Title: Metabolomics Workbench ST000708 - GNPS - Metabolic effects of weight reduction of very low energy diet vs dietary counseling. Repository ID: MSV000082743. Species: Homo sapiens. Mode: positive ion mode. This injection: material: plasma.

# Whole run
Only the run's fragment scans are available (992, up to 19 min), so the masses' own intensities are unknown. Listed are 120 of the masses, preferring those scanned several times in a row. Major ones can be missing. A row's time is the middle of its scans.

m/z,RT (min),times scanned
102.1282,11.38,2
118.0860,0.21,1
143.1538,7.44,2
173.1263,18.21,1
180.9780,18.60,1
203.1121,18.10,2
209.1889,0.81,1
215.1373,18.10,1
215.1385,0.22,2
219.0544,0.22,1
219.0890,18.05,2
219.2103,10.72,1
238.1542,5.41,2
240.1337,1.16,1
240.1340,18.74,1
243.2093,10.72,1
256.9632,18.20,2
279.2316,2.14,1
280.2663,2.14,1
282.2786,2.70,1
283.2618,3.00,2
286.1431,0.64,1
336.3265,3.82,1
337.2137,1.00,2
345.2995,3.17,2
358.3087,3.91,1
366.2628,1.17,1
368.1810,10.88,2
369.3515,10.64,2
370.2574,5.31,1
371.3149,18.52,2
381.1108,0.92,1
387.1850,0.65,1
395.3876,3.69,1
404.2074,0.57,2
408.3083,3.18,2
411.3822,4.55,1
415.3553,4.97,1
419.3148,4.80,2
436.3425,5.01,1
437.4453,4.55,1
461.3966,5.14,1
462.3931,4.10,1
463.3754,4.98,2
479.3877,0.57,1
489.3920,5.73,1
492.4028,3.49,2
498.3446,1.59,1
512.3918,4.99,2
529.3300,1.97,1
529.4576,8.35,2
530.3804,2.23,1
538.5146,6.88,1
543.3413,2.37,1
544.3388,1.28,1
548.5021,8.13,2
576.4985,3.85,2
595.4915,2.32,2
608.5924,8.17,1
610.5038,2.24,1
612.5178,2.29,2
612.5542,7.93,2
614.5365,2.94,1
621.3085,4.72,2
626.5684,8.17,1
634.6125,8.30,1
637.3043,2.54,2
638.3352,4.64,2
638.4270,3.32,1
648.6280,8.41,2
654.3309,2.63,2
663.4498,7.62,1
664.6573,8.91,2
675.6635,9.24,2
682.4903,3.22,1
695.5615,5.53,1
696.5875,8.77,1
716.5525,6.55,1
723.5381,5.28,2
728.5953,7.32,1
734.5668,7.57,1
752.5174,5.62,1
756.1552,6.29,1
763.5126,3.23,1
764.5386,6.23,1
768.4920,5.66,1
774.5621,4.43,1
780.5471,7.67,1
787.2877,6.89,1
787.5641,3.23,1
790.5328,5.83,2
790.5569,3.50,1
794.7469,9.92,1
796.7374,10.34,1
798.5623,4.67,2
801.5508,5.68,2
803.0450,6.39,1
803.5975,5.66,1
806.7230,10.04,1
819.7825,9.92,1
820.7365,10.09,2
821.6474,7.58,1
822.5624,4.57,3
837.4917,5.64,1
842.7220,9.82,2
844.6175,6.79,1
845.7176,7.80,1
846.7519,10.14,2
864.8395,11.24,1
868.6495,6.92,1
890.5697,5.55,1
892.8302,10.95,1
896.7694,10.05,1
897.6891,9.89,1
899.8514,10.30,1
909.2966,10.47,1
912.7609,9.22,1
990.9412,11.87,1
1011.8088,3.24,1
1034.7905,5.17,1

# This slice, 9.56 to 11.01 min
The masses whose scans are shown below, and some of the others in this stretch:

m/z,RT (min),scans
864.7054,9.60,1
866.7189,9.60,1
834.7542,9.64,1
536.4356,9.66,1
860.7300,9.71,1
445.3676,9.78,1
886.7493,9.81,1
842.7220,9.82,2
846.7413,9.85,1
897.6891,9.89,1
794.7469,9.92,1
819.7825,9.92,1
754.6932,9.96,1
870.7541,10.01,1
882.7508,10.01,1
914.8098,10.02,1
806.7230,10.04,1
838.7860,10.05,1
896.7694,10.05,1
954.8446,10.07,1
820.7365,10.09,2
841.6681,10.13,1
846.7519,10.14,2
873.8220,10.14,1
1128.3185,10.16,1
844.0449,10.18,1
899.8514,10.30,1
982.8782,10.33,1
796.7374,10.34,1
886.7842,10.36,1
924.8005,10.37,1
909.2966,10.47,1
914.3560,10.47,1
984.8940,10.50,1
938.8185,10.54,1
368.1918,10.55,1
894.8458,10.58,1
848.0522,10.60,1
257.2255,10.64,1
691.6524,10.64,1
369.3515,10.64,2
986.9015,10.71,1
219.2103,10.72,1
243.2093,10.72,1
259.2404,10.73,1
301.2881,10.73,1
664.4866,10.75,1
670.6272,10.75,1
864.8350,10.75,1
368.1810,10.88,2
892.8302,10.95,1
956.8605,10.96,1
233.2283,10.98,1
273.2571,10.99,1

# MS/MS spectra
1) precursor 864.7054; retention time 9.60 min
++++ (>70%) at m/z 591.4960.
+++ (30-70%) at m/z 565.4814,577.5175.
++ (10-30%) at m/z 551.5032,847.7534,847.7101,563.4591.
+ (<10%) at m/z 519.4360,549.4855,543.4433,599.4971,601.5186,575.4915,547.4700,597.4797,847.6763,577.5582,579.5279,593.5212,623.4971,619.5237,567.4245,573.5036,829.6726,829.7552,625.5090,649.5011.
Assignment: Best ion formula, uncertain: C55H94NO6+.
Peak formulas, by exact mass: 547.4700 C35H63O4+; 549.4855 C35H65O4+; 551.5032 C35H67O4+; 565.4814 C35H65O5+; 577.5175 C37H69O4+; 591.4960 C37H67O5+; 601.5186 C39H69O4+; 847.7101 C55H93NO5+•

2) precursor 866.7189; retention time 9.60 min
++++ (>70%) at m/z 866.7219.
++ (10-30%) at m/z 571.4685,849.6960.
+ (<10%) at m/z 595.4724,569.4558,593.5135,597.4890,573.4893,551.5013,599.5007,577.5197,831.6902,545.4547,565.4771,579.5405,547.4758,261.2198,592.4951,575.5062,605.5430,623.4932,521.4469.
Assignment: Level 3: TG 52:7 | C55H92O6 | [M+NH4]+.
Peak formulas, by exact mass: 545.4547 C35H61O4+; 551.5013 C35H67O4+; 569.4558 C37H61O4+; 571.4685 C37H63O4+; 573.4893 C37H65O4+; 577.5197 C37H69O4+; 593.5135 C37H69O5+; 595.4724 C39H63O4+; 597.4890 C39H65O4+; 599.5007 C39H67O4+; 831.6902 C55H91O5+ loss of H2O + NH3; 849.6960 C55H93O6+ loss of NH3; 866.7219 C55H96NO6+ precursor

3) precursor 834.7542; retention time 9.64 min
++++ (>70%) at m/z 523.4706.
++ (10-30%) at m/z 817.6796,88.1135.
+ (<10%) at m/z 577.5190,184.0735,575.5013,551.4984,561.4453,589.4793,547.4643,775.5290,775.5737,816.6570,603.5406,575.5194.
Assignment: Best ion formula, uncertain: C52H100NO6+. Likely class: Glycerolipids. This scan alone may not settle the call.
Peak formulas, by exact mass: 523.4706 C33H63O4+; 575.5013 C37H67O4+; 577.5190 C37H69O4+

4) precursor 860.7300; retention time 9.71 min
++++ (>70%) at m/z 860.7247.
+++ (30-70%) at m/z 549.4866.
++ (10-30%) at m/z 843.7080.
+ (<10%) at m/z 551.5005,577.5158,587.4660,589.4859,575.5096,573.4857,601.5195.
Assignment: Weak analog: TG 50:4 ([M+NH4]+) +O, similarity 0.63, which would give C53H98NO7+. Precursor loses NH3 to 843.7080.

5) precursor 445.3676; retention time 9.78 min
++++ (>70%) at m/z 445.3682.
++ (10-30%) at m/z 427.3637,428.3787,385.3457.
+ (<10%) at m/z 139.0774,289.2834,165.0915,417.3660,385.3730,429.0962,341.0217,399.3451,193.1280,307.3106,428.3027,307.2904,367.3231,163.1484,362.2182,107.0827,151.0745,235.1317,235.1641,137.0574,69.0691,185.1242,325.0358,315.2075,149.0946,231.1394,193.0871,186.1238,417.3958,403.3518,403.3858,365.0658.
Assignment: Best ion formula, uncertain: C29H49O3+.

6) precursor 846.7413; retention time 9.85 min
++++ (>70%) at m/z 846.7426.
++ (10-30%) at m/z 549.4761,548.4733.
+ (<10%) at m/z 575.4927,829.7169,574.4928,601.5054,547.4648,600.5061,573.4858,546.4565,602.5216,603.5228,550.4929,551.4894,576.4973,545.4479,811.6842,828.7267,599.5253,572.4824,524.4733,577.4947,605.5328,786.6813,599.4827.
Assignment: Best ion formula, uncertain: C53H98NO6+. What was isolated is the M+2 isotope of that ion.

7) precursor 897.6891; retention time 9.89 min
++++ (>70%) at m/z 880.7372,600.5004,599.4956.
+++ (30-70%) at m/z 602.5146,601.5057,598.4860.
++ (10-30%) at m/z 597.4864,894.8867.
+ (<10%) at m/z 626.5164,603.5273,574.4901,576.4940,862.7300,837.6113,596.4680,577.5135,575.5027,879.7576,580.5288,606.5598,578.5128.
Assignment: Best ion formula, uncertain: C57H94NaO6+. This ion alone may not settle the call.

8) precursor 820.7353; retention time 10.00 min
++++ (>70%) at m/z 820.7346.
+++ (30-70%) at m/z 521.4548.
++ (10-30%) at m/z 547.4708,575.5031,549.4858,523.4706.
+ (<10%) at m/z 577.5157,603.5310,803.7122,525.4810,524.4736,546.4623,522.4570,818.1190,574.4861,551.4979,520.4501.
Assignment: triacylglycerol; TG 48:2; C51H94O6; [M+NH4]+.
Peak formulas, by exact mass: 521.4548 C33H61O4+; 523.4706 C33H63O4+; 547.4708 C35H63O4+; 549.4858 C35H65O4+; 575.5031 C37H67O4+; 577.5157 C37H69O4+; 603.5310 C39H71O4+; 803.7122 C51H95O6+ loss of NH3; 820.7346 C51H98NO6+ precursor

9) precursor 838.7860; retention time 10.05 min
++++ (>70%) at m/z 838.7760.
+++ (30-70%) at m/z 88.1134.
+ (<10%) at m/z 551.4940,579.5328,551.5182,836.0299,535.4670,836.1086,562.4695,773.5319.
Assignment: Composition C52H104NO6+; not identified further. This scan alone may not settle the call.

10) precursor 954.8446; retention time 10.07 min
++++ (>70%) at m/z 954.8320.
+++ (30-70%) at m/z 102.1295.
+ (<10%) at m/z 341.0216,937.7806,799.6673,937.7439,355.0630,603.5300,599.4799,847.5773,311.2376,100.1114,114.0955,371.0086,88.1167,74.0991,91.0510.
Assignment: Best ion formula, uncertain: C61H112NO6+. This scan alone may not settle the call.

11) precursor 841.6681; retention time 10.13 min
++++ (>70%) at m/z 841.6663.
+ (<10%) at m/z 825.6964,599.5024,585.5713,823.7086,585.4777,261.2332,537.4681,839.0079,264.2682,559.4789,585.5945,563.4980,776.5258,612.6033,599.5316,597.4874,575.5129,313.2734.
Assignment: Comes out with scan 8, and the two masses fit one molecule, C51H94O6, as [M+NH4]+ there and [M+K]+ here. That would make the ion C51H94KO6+.

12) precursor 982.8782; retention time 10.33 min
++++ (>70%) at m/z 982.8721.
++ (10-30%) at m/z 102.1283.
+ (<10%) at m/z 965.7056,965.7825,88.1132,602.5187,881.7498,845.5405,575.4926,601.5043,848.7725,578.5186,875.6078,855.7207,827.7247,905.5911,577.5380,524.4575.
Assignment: Best ion formula, uncertain: C63H116NO6+. This scan alone may not settle the call.
Peak formulas, by exact mass: 848.7725 C53H102NO6+; 982.8721 C63H116NO6+ precursor

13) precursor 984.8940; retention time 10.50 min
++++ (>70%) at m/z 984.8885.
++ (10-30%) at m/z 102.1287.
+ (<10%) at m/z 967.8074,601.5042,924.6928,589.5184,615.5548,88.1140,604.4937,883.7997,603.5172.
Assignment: Best ion formula, uncertain: C63H118NO6+. Likely class: Glycerolipids.
Peak formulas, by exact mass: 589.5184 C38H69O4+; 604.4937 C37H66NO5+; 615.5548 C37H75O6+; 984.8885 C63H118NO6+ precursor

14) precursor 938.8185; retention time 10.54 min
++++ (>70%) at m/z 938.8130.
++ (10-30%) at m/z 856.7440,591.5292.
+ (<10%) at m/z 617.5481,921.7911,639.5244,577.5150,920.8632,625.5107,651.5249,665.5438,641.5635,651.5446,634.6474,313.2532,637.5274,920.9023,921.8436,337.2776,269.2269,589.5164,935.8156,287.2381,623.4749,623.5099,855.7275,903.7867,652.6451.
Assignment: Best ion formula, uncertain: C60H108NO6+. Likely class: Glycerolipids.
Peak formulas, by exact mass: 269.2269 C20H29+; 287.2381 C20H31O+; 313.2532 C22H33O+; 577.5150 C37H69O4+; 589.5164 C38H69O4+; 617.5481 C40H73O4+; 634.6474 C42H84NO2+; 639.5244 C41H69NO4+•; 651.5249 C42H69NO4+•; 856.7440 C54H98NO6+ loss of C6H10; 921.7911 C60H105O6+ loss of NH3; 938.8130 C60H108NO6+ precursor

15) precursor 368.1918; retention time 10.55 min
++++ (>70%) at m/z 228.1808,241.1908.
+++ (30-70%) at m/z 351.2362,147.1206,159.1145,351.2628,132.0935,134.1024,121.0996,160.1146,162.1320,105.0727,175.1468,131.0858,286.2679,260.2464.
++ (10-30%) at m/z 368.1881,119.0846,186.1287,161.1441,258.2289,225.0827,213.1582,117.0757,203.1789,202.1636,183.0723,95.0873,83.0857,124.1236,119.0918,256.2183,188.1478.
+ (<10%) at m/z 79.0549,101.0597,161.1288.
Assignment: Low-mass fragments fit 131.0858 C10H11+, 83.0857 C6H11+, 79.0549 C6H7+.

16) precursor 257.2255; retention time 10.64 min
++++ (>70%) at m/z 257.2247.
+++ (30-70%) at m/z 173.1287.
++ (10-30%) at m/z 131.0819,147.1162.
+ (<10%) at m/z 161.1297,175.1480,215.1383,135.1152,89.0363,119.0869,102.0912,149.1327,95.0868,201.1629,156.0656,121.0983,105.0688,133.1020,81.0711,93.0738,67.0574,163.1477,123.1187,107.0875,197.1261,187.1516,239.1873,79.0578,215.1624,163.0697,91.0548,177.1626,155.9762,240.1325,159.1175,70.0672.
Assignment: Best ion formula, uncertain: C19H29+. The call may need more than this one scan.

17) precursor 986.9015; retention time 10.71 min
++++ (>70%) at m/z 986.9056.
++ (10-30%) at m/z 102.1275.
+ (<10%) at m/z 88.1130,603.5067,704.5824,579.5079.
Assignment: Best ion formula, uncertain: C63H118NO6+. What was isolated is the M+2 isotope of that ion.

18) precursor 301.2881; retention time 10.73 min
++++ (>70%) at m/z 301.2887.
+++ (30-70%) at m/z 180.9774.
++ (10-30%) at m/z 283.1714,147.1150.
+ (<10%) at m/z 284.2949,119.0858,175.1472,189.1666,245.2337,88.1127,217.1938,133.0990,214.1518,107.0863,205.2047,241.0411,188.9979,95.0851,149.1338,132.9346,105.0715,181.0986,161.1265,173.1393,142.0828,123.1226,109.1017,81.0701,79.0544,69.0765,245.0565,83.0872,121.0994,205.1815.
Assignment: Low-mass fragments fit 119.0858 C9H11+, 109.1017 C8H13+, 107.0863 C8H11+, 95.0851 C7H11+, 88.1127 C5H14N+.

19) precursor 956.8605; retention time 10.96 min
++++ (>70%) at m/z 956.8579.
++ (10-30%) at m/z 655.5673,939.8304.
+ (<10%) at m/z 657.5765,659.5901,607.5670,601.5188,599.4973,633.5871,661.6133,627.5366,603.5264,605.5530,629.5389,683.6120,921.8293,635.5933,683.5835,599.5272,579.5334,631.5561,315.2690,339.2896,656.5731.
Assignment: Composition C61H114NO6+; not identified further.

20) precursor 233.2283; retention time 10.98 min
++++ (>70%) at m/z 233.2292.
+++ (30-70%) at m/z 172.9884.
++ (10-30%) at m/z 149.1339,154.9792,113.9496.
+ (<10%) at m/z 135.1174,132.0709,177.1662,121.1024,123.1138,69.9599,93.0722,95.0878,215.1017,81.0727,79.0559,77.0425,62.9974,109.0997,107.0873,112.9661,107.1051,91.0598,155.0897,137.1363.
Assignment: Precursor loses C4H8 to 177.1662. Low-mass fragments fit 135.1174 C10H15+.

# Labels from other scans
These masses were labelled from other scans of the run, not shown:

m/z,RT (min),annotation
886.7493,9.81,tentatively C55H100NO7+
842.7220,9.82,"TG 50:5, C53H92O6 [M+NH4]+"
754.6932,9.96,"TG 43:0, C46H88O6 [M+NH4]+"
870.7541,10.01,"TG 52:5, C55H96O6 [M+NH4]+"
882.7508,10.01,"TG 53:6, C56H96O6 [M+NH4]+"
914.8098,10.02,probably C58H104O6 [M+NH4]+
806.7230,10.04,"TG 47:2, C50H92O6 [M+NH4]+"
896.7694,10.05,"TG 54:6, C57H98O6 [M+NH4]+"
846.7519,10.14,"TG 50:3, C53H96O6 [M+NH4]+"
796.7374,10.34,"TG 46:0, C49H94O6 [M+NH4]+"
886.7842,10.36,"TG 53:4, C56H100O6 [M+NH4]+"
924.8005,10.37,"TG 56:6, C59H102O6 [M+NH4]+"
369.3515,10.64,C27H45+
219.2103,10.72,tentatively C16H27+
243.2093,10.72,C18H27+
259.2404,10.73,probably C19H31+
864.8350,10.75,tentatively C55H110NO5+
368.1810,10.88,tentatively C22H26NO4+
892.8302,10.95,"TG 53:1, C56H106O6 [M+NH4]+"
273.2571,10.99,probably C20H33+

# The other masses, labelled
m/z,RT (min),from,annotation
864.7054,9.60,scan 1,tentatively C55H94NO6+
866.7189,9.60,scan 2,"TG 52:7, C55H92O6 [M+NH4]+"
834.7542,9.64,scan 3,tentatively C52H100NO6+
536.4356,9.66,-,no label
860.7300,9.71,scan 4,no label
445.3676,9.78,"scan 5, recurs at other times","tentatively C29H49O3+ (perhaps background, or a peak's tail)"
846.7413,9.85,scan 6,perhaps an isotope peak of C53H98NO6+
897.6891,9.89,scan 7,tentatively C57H94NaO6+
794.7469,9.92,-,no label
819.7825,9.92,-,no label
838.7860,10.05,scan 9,probably C52H104NO6+
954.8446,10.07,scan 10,tentatively C61H112NO6+
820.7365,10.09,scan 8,"TG 48:2, C51H94O6 [M+NH4]+"
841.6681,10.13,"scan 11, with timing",probably [M+K]+ of the molecule that gives 820.7365 (TG 48:2)
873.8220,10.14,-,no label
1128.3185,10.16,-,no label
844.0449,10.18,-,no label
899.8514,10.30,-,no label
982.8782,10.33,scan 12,tentatively C63H116NO6+
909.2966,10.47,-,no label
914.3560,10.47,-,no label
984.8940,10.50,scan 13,tentatively C63H118NO6+
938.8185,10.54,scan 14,tentatively C60H108NO6+
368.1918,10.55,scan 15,no label
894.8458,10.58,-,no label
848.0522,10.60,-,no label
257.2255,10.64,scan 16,tentatively C19H29+
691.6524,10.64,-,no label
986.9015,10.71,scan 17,perhaps an isotope peak of C63H118NO6+
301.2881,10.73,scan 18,no label
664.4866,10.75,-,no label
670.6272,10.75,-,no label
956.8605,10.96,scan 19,probably C61H114NO6+
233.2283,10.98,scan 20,no label

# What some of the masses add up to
- At 10.09 min, 2 masses probably come from one molecule, TG 48:2 (C51H94O6): 820.7365 [M+NH4]+ and 841.6681 [M+K]+.